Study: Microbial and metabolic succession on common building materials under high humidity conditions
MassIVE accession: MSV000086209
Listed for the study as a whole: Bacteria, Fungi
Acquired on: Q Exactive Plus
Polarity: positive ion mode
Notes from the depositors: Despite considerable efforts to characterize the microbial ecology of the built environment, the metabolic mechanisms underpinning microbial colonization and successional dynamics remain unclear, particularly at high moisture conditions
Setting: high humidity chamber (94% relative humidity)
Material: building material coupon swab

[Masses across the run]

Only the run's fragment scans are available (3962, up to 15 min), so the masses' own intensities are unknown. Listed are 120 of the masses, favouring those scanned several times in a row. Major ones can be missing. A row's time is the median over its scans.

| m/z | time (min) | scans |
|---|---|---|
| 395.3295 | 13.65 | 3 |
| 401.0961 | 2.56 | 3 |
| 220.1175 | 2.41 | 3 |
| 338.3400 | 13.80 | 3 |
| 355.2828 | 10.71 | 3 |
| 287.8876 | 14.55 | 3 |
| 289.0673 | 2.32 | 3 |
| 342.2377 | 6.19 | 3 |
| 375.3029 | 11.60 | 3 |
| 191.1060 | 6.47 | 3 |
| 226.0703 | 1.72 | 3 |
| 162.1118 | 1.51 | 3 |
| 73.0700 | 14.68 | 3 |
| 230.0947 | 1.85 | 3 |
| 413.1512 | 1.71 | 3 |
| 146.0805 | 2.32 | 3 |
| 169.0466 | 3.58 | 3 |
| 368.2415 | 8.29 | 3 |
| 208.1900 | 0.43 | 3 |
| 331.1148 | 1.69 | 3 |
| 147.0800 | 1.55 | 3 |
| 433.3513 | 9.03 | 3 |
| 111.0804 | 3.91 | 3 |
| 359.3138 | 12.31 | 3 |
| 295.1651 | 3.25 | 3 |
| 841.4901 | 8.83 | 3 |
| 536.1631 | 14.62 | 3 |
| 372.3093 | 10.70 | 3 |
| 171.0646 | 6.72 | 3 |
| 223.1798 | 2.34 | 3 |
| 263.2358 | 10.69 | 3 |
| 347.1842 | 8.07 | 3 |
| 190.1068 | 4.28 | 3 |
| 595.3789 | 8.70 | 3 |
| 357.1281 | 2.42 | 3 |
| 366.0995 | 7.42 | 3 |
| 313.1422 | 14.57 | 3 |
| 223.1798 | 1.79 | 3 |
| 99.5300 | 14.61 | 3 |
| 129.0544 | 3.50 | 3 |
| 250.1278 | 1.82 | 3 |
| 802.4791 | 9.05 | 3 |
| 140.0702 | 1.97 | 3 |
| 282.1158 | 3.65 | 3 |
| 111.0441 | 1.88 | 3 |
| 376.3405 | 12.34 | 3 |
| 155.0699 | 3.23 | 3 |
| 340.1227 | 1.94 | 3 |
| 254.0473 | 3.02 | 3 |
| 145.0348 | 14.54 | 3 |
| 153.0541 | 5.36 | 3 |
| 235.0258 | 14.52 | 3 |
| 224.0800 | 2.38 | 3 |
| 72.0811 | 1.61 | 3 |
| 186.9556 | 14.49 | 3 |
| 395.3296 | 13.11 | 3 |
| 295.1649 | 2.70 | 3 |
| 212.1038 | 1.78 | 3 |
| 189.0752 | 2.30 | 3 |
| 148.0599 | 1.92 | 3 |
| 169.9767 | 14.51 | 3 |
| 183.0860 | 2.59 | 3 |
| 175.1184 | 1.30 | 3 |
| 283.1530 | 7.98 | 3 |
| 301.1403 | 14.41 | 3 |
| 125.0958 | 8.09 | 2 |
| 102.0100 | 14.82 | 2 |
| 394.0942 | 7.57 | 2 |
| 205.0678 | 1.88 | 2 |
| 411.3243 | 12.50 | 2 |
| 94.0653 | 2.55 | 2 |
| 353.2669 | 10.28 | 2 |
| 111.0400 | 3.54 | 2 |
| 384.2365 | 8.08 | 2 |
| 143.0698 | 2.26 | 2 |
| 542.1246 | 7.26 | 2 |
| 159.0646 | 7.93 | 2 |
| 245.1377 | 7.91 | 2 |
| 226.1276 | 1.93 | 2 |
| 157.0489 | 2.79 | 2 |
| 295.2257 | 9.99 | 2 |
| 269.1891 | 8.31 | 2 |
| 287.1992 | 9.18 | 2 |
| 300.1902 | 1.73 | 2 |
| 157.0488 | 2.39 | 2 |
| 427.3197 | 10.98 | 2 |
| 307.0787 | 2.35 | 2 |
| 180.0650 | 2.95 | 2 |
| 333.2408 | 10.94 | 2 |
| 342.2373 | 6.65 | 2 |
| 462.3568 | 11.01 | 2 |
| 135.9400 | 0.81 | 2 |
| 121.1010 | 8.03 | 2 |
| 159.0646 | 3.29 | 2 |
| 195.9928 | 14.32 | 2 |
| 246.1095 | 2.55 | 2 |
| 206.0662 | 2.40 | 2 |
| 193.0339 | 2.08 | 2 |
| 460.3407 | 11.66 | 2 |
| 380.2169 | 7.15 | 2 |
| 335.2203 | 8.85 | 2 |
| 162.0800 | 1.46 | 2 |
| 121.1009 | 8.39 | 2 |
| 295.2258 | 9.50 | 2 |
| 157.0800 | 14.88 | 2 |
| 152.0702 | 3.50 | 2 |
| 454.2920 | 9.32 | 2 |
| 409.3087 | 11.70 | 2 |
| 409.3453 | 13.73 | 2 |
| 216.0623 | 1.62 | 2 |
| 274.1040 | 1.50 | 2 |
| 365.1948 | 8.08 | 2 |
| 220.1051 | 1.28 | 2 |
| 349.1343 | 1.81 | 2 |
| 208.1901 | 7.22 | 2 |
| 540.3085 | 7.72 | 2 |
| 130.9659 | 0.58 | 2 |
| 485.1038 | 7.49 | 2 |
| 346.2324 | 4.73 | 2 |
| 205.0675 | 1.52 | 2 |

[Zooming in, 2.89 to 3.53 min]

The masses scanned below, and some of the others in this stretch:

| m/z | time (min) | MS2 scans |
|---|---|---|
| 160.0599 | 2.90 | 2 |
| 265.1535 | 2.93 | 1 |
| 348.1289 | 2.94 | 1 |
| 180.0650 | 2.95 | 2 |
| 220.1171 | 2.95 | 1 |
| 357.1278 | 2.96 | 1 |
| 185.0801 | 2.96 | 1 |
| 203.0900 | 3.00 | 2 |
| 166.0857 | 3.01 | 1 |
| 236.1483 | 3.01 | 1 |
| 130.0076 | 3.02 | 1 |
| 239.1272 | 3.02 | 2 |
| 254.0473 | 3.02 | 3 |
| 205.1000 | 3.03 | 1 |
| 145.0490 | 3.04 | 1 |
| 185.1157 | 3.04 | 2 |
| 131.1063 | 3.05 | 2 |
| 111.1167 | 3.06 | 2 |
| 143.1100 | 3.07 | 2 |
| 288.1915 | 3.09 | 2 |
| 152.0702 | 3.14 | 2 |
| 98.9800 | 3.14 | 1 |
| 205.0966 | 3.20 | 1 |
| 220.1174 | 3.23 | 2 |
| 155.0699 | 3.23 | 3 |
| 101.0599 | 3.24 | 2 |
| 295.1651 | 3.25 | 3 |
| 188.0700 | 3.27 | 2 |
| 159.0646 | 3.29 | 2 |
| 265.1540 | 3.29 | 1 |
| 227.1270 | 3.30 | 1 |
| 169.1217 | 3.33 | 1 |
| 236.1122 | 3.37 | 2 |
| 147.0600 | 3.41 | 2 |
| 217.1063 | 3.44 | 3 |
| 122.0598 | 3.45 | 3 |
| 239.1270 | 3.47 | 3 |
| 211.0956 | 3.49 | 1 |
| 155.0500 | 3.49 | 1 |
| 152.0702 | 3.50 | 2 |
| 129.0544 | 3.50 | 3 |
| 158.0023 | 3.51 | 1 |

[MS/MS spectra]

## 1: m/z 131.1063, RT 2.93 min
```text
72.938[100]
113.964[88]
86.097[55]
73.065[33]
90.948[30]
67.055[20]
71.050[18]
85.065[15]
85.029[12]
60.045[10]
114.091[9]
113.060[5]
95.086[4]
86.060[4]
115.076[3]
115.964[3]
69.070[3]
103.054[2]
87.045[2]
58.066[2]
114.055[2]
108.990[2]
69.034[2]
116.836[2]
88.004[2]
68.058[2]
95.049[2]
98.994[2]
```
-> Precursor loses C2H6O to 85.065. Low-mass fragments fit 86.097 C5H12N+, 85.065 C5H9O+, 73.065 C4H9O+, 71.050 C4H7O+, 60.045 C2H6NO+. No confident formula. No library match.

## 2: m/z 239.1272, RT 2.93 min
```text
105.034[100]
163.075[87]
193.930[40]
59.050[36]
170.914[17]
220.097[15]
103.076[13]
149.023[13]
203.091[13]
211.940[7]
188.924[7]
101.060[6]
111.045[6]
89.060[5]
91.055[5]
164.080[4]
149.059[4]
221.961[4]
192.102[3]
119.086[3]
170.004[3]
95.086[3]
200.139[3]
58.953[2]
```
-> C13H19O4+; most likely C13H18O4 as [M+H]+. No structure assigned. (p = 0.95).
Peak formulas, by exact mass: 163.075 C10H11O2+ loss of C3H8O2; 111.045 C6H7O2+; 105.034 C7H5O+; 103.076 C5H11O2+; 101.060 C5H9O2+; 91.055 C7H7+; 89.060 C4H9O2+; 59.050 C3H7O+
Candidates for C13H18O4 [M+H]+, with the chance of each: 2-[2-(2-methoxyethoxy)ethoxy]-1-phenylethanone, COCCOCCOCC(=O)c1ccccc1 (0.14); 1-(2-hydroxypropoxy)propan-2-yl benzoate, CC(O)COCC(C)OC(=O)c1ccccc1 (0.09); other (0.77)

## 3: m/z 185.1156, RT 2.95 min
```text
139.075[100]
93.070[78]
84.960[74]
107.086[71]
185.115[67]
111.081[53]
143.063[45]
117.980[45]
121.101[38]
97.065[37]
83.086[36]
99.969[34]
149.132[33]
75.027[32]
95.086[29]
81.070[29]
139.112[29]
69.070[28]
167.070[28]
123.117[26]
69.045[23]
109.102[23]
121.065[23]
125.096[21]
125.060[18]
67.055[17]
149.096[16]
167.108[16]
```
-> Precursor loses CH2O2 to 139.112, C2H6O to 139.075, C2H4O2 to 125.096, CH2O2 + H2O to 121.101. Low-mass fragments fit 139.112 C9H15O+, 125.096 C8H13O+, 125.060 C7H9O2+, 123.117 C9H15+, 121.101 C9H13+, 111.081 C7H11O+, 109.102 C8H13+, 107.086 C8H11+, 97.065 C6H9O+, 95.086 C7H11+, 93.070 C7H9+, 83.086 C6H11+. No confident formula. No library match.

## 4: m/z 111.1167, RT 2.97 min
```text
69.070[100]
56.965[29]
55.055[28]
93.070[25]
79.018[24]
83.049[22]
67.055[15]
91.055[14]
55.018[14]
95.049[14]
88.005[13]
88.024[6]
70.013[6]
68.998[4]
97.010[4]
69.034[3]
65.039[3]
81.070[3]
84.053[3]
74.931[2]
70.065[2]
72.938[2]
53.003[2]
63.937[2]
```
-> Ion formula probably C8H15+.

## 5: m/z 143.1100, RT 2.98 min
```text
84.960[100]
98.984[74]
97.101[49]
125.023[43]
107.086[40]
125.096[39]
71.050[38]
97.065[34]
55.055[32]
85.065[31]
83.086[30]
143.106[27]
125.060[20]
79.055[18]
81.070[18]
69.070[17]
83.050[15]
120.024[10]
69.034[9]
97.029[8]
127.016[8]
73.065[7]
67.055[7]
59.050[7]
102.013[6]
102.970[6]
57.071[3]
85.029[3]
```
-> No confident formula. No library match.

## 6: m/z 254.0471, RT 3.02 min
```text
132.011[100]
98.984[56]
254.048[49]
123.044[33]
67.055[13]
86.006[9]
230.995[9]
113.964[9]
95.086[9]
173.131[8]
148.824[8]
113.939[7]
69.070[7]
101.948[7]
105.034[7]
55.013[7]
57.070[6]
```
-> Low-mass fragments fit 123.044 C7H7O2+, 95.086 C7H11+, 69.070 C5H9+, 67.055 C5H7+, 57.070 C4H9+. No confident formula. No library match.

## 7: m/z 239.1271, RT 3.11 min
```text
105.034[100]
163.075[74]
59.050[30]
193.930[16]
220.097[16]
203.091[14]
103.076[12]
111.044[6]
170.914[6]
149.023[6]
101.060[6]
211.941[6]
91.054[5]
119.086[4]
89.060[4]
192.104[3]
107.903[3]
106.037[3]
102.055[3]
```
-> C13H19O4+; most likely C13H18O4 as [M+H]+. No structure assigned. (p = 0.96).
Peak formulas, by exact mass: 163.075 C10H11O2+ loss of C3H8O2; 119.086 C9H11+; 111.044 C6H7O2+; 105.034 C7H5O+; 103.076 C5H11O2+; 101.060 C5H9O2+; 91.054 C7H7+; 59.050 C3H7O+
Candidates for C13H18O4 [M+H]+, with the chance of each: 2-[2-(2-methoxyethoxy)ethoxy]-1-phenylethanone, COCCOCCOCC(=O)c1ccccc1 (0.14); 1-(2-hydroxypropoxy)propan-2-yl benzoate, CC(O)COCC(C)OC(=O)c1ccccc1 (0.09); other (0.77)

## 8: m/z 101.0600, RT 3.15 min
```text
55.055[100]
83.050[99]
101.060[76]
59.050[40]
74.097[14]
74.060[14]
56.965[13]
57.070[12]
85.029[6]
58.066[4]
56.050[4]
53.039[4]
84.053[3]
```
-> C5H9O2+; most likely C5H8O2 as [M+H]+. No structure assigned. (p = 0.99).
Peak formulas, by exact mass: 101.060 C5H9O2+ (precursor); 85.029 C4H5O2+ loss of CH4; 83.050 C5H7O+ loss of H2O; 59.050 C3H7O+ loss of C2H2O; 57.070 C4H9+ loss of CO2; 55.055 C4H7+ loss of CH2O2
Candidates for C5H8O2 [M+H]+, with the chance of each: Acetylacetone, CC(=O)CC(C)=O (0.35); 4-Oxopentanal, CC(=O)CCC=O (0.10); Glutaraldehyde, O=CCCCC=O (0.09); other (0.46)

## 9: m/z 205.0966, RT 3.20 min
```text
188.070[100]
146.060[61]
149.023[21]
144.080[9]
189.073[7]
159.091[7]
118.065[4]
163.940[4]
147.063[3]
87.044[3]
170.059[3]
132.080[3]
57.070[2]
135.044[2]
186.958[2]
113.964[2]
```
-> Level 2: Tryptophan | C11H12N2O2 | [M+H]+ | NC(Cc1c[nH]c2ccccc12)C(=O)O Alternative with the same formula: O=C(O)CNCc1c[nH]c2ccccc12.
Peak formulas, by exact mass: 188.070 C11H10NO2+ loss of NH3; 170.059 C11H8NO+ loss of H2O + NH3; 159.091 C10H11N2+ loss of CH2O2; 146.060 C9H8NO+ loss of C2H5NO; 144.080 C10H10N+ loss of CH3NO2; 132.080 C9H10N+ loss of C2H3NO2; 118.065 C8H8N+ loss of C3H5NO2

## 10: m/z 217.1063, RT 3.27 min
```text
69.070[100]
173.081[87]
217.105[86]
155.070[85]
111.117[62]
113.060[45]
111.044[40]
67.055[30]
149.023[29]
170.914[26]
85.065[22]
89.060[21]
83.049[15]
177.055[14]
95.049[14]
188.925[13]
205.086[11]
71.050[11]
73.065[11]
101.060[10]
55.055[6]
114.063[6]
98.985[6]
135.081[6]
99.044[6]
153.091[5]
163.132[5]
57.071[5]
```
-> C10H17O5+; most likely C10H16O5 as [M+H]+. No structure assigned. (p = 0.83).
Peak formulas, by exact mass: 217.105 C10H17O5+ (precursor); 173.081 C8H13O4+ loss of C2H4O; 155.070 C8H11O3+ loss of C2H6O2; 153.091 C9H13O2+ loss of CH2O2 + H2O; 135.081 C9H11O+; 113.060 C6H9O2+; 111.117 C8H15+; 111.044 C6H7O2+; 101.060 C5H9O2+; 99.044 C5H7O2+; 95.049 C6H7O+; 89.060 C4H9O2+; 85.065 C5H9O+; 83.049 C5H7O+; 73.065 C4H9O+; 71.050 C4H7O+; 69.070 C5H9+; 67.055 C5H7+; 57.071 C4H9+; 55.055 C4H7+

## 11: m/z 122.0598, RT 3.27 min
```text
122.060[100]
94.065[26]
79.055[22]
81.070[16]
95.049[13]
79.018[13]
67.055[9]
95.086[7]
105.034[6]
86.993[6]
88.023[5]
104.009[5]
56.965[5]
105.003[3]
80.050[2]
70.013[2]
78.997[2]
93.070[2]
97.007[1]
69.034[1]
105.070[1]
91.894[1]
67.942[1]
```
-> Ion formula C7H8NO+; adduct and structure open. (p = 0.99).
Peak formulas, by exact mass: 122.060 C7H8NO+ (precursor); 105.034 C7H5O+ loss of NH3; 95.049 C6H7O+ loss of HCN; 94.065 C6H8N+ loss of CO; 80.050 C5H6N+ loss of C2H2O; 79.055 C6H7+ loss of HNCO; 79.018 C5H3O+ loss of C2H5N; 69.034 C4H5O+ loss of C3H3N; 67.055 C5H7+ loss of C2HNO
Candidates for C7H9NO2 [M+H-H2O]+, with the chance of each: Gabaculine, NC1C=CC=C(C(=O)O)C1 (0.22); 4-[amino(hydroxy)methyl]phenol, NC(O)c1ccc(O)cc1 (0.06); 3,4-Dihydroxybenzylamine, NCc1ccc(O)c(O)c1 (0.03); other (0.69)

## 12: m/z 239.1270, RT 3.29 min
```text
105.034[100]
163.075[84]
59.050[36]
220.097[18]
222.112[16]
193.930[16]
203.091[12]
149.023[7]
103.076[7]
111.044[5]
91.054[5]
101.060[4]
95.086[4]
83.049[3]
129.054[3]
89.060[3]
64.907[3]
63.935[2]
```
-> C13H19O4+; most likely C13H18O4 as [M+H]+. No structure assigned. (p = 0.96).
Peak formulas, by exact mass: 163.075 C10H11O2+ loss of C3H8O2; 111.044 C6H7O2+; 105.034 C7H5O+; 103.076 C5H11O2+; 101.060 C5H9O2+; 95.086 C7H11+; 91.054 C7H7+; 59.050 C3H7O+
Candidates for C13H18O4 [M+H]+, with the chance of each: 2-[2-(2-methoxyethoxy)ethoxy]-1-phenylethanone, COCCOCCOCC(=O)c1ccccc1 (0.14); 1-(2-hydroxypropoxy)propan-2-yl benzoate, CC(O)COCC(C)OC(=O)c1ccccc1 (0.09); other (0.77)

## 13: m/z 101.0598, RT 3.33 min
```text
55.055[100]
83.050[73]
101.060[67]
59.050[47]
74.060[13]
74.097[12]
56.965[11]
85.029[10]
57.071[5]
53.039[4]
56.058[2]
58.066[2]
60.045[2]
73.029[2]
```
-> Ion formula C5H9O2+; adduct and structure open. May be an in-source fragment. (p = 1.00).
Peak formulas, by exact mass: 101.060 C5H9O2+ (precursor); 85.029 C4H5O2+ loss of CH4; 83.050 C5H7O+ loss of H2O; 59.050 C3H7O+ loss of C2H2O; 57.071 C4H9+ loss of CO2; 55.055 C4H7+ loss of CH2O2; 53.039 C4H5+ loss of CH4O2

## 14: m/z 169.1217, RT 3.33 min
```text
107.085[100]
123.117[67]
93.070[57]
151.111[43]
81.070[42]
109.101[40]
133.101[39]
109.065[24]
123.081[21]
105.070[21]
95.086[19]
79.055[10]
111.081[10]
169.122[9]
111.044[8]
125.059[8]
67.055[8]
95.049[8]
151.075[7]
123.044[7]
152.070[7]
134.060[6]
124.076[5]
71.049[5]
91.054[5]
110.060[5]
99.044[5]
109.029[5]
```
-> C10H17O2+; most likely C10H16O2 as [M+H]+. No structure assigned. (p = 0.95).
Peak formulas, by exact mass: 169.122 C10H17O2+ (precursor); 151.111 C10H15O+ loss of H2O; 133.101 C10H13+ loss of 2 H2O; 125.059 C7H9O2+ loss of C3H8; 123.117 C9H15+ loss of CH2O2; 123.081 C8H11O+ loss of C2H6O; 111.081 C7H11O+ loss of C3H6O; 111.044 C6H7O2+ loss of C4H10; 109.101 C8H13+ loss of C2H4O2; 109.065 C7H9O+ loss of C3H8O; 107.085 C8H11+ loss of C2H6O2; 105.070 C8H9+; 99.044 C5H7O2+ loss of C5H10; 95.086 C7H11+ loss of C3H6O2; 95.049 C6H7O+ loss of C4H10O; 93.070 C7H9+ loss of C3H8O2; 91.054 C7H7+; 81.070 C6H9+ loss of C4H8O2; 79.055 C6H7+ loss of C4H10O2; 71.049 C4H7O+ loss of C6H10O; 67.055 C5H7+

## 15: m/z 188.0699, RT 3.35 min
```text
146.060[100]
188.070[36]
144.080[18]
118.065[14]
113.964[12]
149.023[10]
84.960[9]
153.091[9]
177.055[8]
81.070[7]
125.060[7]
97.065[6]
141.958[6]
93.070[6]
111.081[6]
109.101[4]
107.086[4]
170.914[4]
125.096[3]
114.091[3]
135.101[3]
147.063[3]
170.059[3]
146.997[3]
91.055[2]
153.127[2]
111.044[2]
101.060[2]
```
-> Appears at about the same time as scan 9, and the two masses fit one molecule, C11H12N2O2, as [M+H]+ there and [M+H-NH3]+ here. So this ion is probably C11H10NO2+.
Peak formulas, by exact mass: 188.070 C11H10NO2+ (precursor); 146.060 C9H8NO+ loss of C2H2O; 144.080 C10H10N+ loss of CO2; 118.065 C8H8N+ loss of C3H2O2

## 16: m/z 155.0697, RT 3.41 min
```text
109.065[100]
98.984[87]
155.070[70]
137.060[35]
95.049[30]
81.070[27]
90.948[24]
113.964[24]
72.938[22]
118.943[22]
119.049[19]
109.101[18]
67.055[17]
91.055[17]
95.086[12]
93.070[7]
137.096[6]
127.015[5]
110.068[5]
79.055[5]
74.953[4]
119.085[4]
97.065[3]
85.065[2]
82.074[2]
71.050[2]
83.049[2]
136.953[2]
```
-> Ion formula C8H11O3+; adduct and structure open. (p = 0.99).
Peak formulas, by exact mass: 155.070 C8H11O3+ (precursor); 137.060 C8H9O2+ loss of H2O; 119.049 C8H7O+ loss of 2 H2O; 109.065 C7H9O+ loss of CH2O2; 95.049 C6H7O+ loss of C2H4O2; 93.070 C7H9+ loss of CH2O3; 91.055 C7H7+ loss of CH2O2 + H2O; 81.070 C6H9+ loss of C2H2O3; 79.055 C6H7+ loss of C2H4O3; 67.055 C5H7+ loss of C3H4O3

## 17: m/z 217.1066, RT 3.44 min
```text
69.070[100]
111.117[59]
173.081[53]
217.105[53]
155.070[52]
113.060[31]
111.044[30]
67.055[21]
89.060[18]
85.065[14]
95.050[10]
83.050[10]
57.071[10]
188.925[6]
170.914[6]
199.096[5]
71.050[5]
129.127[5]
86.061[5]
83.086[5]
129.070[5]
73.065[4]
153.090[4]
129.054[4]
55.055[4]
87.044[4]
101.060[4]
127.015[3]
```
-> Ion formula C10H17O5+; adduct and structure open. (p = 0.93).
Peak formulas, by exact mass: 217.105 C10H17O5+ (precursor); 199.096 C10H15O4+ loss of H2O; 173.081 C8H13O4+ loss of C2H4O; 155.070 C8H11O3+ loss of C2H6O2; 153.090 C9H13O2+ loss of CH2O2 + H2O; 129.127 C8H17O+ loss of C2O4; 129.054 C6H9O3+ loss of C4H8O2; 113.060 C6H9O2+; 111.117 C8H15+; 111.044 C6H7O2+; 95.050 C6H7O+; 89.060 C4H9O2+; 85.065 C5H9O+; 83.086 C6H11+; 83.050 C5H7O+; 73.065 C4H9O+; 71.050 C4H7O+; 69.070 C5H9+; 67.055 C5H7+; 57.071 C4H9+; 55.055 C4H7+

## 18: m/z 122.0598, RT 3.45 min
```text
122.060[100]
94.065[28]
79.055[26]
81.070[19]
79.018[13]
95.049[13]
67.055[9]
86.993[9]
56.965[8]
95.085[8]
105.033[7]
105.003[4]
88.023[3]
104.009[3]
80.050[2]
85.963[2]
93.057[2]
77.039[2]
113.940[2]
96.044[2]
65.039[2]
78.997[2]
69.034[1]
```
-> Ion formula C7H8NO+; adduct and structure open. (p = 0.99).
Peak formulas, by exact mass: 122.060 C7H8NO+ (precursor); 105.033 C7H5O+ loss of NH3; 96.044 C5H6NO+ loss of C2H2; 95.049 C6H7O+ loss of HCN; 94.065 C6H8N+ loss of CO; 80.050 C5H6N+ loss of C2H2O; 79.055 C6H7+ loss of HNCO; 79.018 C5H3O+ loss of C2H5N; 77.039 C6H5+ loss of CH3NO; 69.034 C4H5O+ loss of C3H3N; 67.055 C5H7+ loss of C2HNO; 65.039 C5H5+ loss of C2H3NO
Candidates for C7H9NO2 [M+H-H2O]+, with the chance of each: Gabaculine, NC1C=CC=C(C(=O)O)C1 (0.22); 4-[amino(hydroxy)methyl]phenol, NC(O)c1ccc(O)cc1 (0.06); 3,4-Dihydroxybenzylamine, NCc1ccc(O)c(O)c1 (0.03); other (0.69)

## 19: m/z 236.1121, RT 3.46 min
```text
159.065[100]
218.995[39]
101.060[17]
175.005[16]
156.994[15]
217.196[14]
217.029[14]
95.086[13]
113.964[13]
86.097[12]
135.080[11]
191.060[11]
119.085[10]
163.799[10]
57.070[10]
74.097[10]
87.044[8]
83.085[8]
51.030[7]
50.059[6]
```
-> Ion formula C9H18NO6+; adduct and structure open. (p = 0.93).
Peak formulas, by exact mass: 159.065 C7H11O4+ loss of C2H7NO2; 101.060 C5H9O2+; 95.086 C7H11+; 87.044 C4H7O2+; 83.085 C6H11+; 57.070 C4H9+
Candidates for C9H14O6 [M+NH4]+, with the chance of each: triacetin, CC(=O)OCC(COC(C)=O)OC(C)=O (0.39); dimethyl 3-acetyloxypentanedioate, COC(=O)CC(CC(=O)OC)OC(C)=O (0.05); other (0.56)

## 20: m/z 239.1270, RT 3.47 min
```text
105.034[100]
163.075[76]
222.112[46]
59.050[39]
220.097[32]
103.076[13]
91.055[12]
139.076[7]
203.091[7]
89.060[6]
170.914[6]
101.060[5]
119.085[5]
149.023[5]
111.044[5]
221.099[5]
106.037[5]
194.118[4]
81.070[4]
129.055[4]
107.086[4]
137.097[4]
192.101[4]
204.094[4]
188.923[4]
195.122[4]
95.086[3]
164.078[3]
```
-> C13H19O4+; most likely C13H18O4 as [M+H]+. No structure assigned. (p = 0.94).
Peak formulas, by exact mass: 163.075 C10H11O2+ loss of C3H8O2; 139.076 C8H11O2+; 129.055 C6H9O3+; 119.085 C9H11+; 111.044 C6H7O2+; 105.034 C7H5O+; 103.076 C5H11O2+; 101.060 C5H9O2+; 91.055 C7H7+; 89.060 C4H9O2+; 81.070 C6H9+; 59.050 C3H7O+
Candidates for C13H18O4 [M+H]+, with the chance of each: 2-[2-(2-methoxyethoxy)ethoxy]-1-phenylethanone, COCCOCCOCC(=O)c1ccccc1 (0.14); 1-(2-hydroxypropoxy)propan-2-yl benzoate, CC(O)COCC(C)OC(=O)c1ccccc1 (0.09); other (0.77)

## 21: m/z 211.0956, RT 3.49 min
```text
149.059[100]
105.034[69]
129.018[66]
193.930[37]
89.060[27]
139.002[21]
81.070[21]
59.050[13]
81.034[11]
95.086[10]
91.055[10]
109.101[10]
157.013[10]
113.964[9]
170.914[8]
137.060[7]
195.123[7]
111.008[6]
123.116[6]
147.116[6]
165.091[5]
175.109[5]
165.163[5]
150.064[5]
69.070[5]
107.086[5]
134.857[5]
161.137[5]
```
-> C11H15O4+; most likely C11H14O4 as [M+H]+. No structure assigned. (p = 0.97).
Peak formulas, by exact mass: 165.091 C10H13O2+ loss of CH2O2; 149.059 C9H9O2+ loss of C2H6O2; 137.060 C8H9O2+ loss of C3H6O2; 129.018 C5H5O4+ loss of C6H10; 123.116 C9H15+ loss of C2O4; 111.008 C5H3O3+; 109.101 C8H13+; 107.086 C8H11+; 105.034 C7H5O+; 95.086 C7H11+; 91.055 C7H7+; 89.060 C4H9O2+; 81.070 C6H9+; 81.034 C5H5O+; 69.070 C5H9+; 59.050 C3H7O+
Candidates for C11H14O4 [M+H]+, with the chance of each: 2-(2-Hydroxyethoxy)ethyl benzoate, O=C(OCCOCCO)c1ccccc1 (0.21); other (0.79)

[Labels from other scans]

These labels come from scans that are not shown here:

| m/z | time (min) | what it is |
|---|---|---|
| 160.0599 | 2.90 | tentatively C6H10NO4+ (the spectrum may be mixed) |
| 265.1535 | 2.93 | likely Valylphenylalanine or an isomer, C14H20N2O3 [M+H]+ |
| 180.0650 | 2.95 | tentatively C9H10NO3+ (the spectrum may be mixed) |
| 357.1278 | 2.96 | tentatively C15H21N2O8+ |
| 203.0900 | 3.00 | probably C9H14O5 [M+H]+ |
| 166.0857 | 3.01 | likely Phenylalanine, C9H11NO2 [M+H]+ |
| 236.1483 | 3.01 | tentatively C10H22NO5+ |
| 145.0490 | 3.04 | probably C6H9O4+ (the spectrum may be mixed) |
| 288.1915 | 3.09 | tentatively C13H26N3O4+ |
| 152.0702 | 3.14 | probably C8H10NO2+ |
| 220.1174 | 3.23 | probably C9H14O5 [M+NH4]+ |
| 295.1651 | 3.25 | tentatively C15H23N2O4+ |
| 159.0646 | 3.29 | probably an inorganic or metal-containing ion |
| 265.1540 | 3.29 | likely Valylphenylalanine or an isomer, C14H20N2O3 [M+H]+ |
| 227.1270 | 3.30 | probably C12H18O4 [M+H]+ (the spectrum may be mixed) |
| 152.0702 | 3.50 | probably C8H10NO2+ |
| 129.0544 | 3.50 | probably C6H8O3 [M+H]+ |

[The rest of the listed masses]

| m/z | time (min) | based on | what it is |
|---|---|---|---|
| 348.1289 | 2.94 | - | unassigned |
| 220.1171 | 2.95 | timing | probably [M+NH4]+ of the molecule that gives 203.0900 (C9H14O5) |
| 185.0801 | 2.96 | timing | probably [M+H-H2O]+ of the molecule that gives 203.0900 (C9H14O5) |
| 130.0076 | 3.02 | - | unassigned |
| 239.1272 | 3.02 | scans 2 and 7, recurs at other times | probably C13H18O4 [M+H]+ (perhaps background, or a peak's tail) |
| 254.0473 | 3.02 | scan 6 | unassigned |
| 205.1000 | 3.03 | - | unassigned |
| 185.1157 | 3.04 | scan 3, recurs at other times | unassigned (perhaps background, or a peak's tail) |
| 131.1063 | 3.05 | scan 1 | unassigned |
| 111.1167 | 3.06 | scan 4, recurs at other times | tentatively C8H15+ (perhaps background, or a peak's tail) |
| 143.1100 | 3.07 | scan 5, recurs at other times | unassigned (perhaps background, or a peak's tail) |
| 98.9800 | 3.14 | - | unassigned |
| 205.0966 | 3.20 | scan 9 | putatively Tryptophan or an isomer, C11H12N2O2 [M+H]+ |
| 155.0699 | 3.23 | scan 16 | C8H11O3+ |
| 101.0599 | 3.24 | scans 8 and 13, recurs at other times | probably C5H8O2 [M+H]+ (perhaps background, or a peak's tail) |
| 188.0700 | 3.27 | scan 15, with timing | probably [M+H-NH3]+ of the molecule that gives 205.0966 (putatively Tryptophan or an isomer) |
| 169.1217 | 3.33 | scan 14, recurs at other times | probably C10H16O2 [M+H]+ (perhaps background, or a peak's tail) |
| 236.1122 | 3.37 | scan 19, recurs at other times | C9H18NO6+ (perhaps background, or a peak's tail) |
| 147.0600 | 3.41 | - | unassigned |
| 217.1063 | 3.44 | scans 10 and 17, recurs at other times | probably C10H16O5 [M+H]+ (perhaps background, or a peak's tail) |
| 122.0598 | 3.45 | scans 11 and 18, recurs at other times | C7H8NO+ (perhaps background, or a peak's tail) |
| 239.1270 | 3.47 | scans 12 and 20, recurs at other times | probably C13H18O4 [M+H]+ (perhaps background, or a peak's tail) |
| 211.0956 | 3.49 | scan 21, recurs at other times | probably C11H14O4 [M+H]+ (perhaps background, or a peak's tail) |
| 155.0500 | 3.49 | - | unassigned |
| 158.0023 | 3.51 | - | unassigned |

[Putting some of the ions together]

- At 3.00 min, 3 masses probably come from one molecule, C9H14O5: 203.0900 [M+H]+, 220.1171 [M+NH4]+ and 185.0801 [M+H-H2O]+.
- At 3.20 min, 2 masses probably come from one molecule, putatively Tryptophan or an isomer (C11H12N2O2): 205.0966 [M+H]+ and 188.0700 [M+H-NH3]+.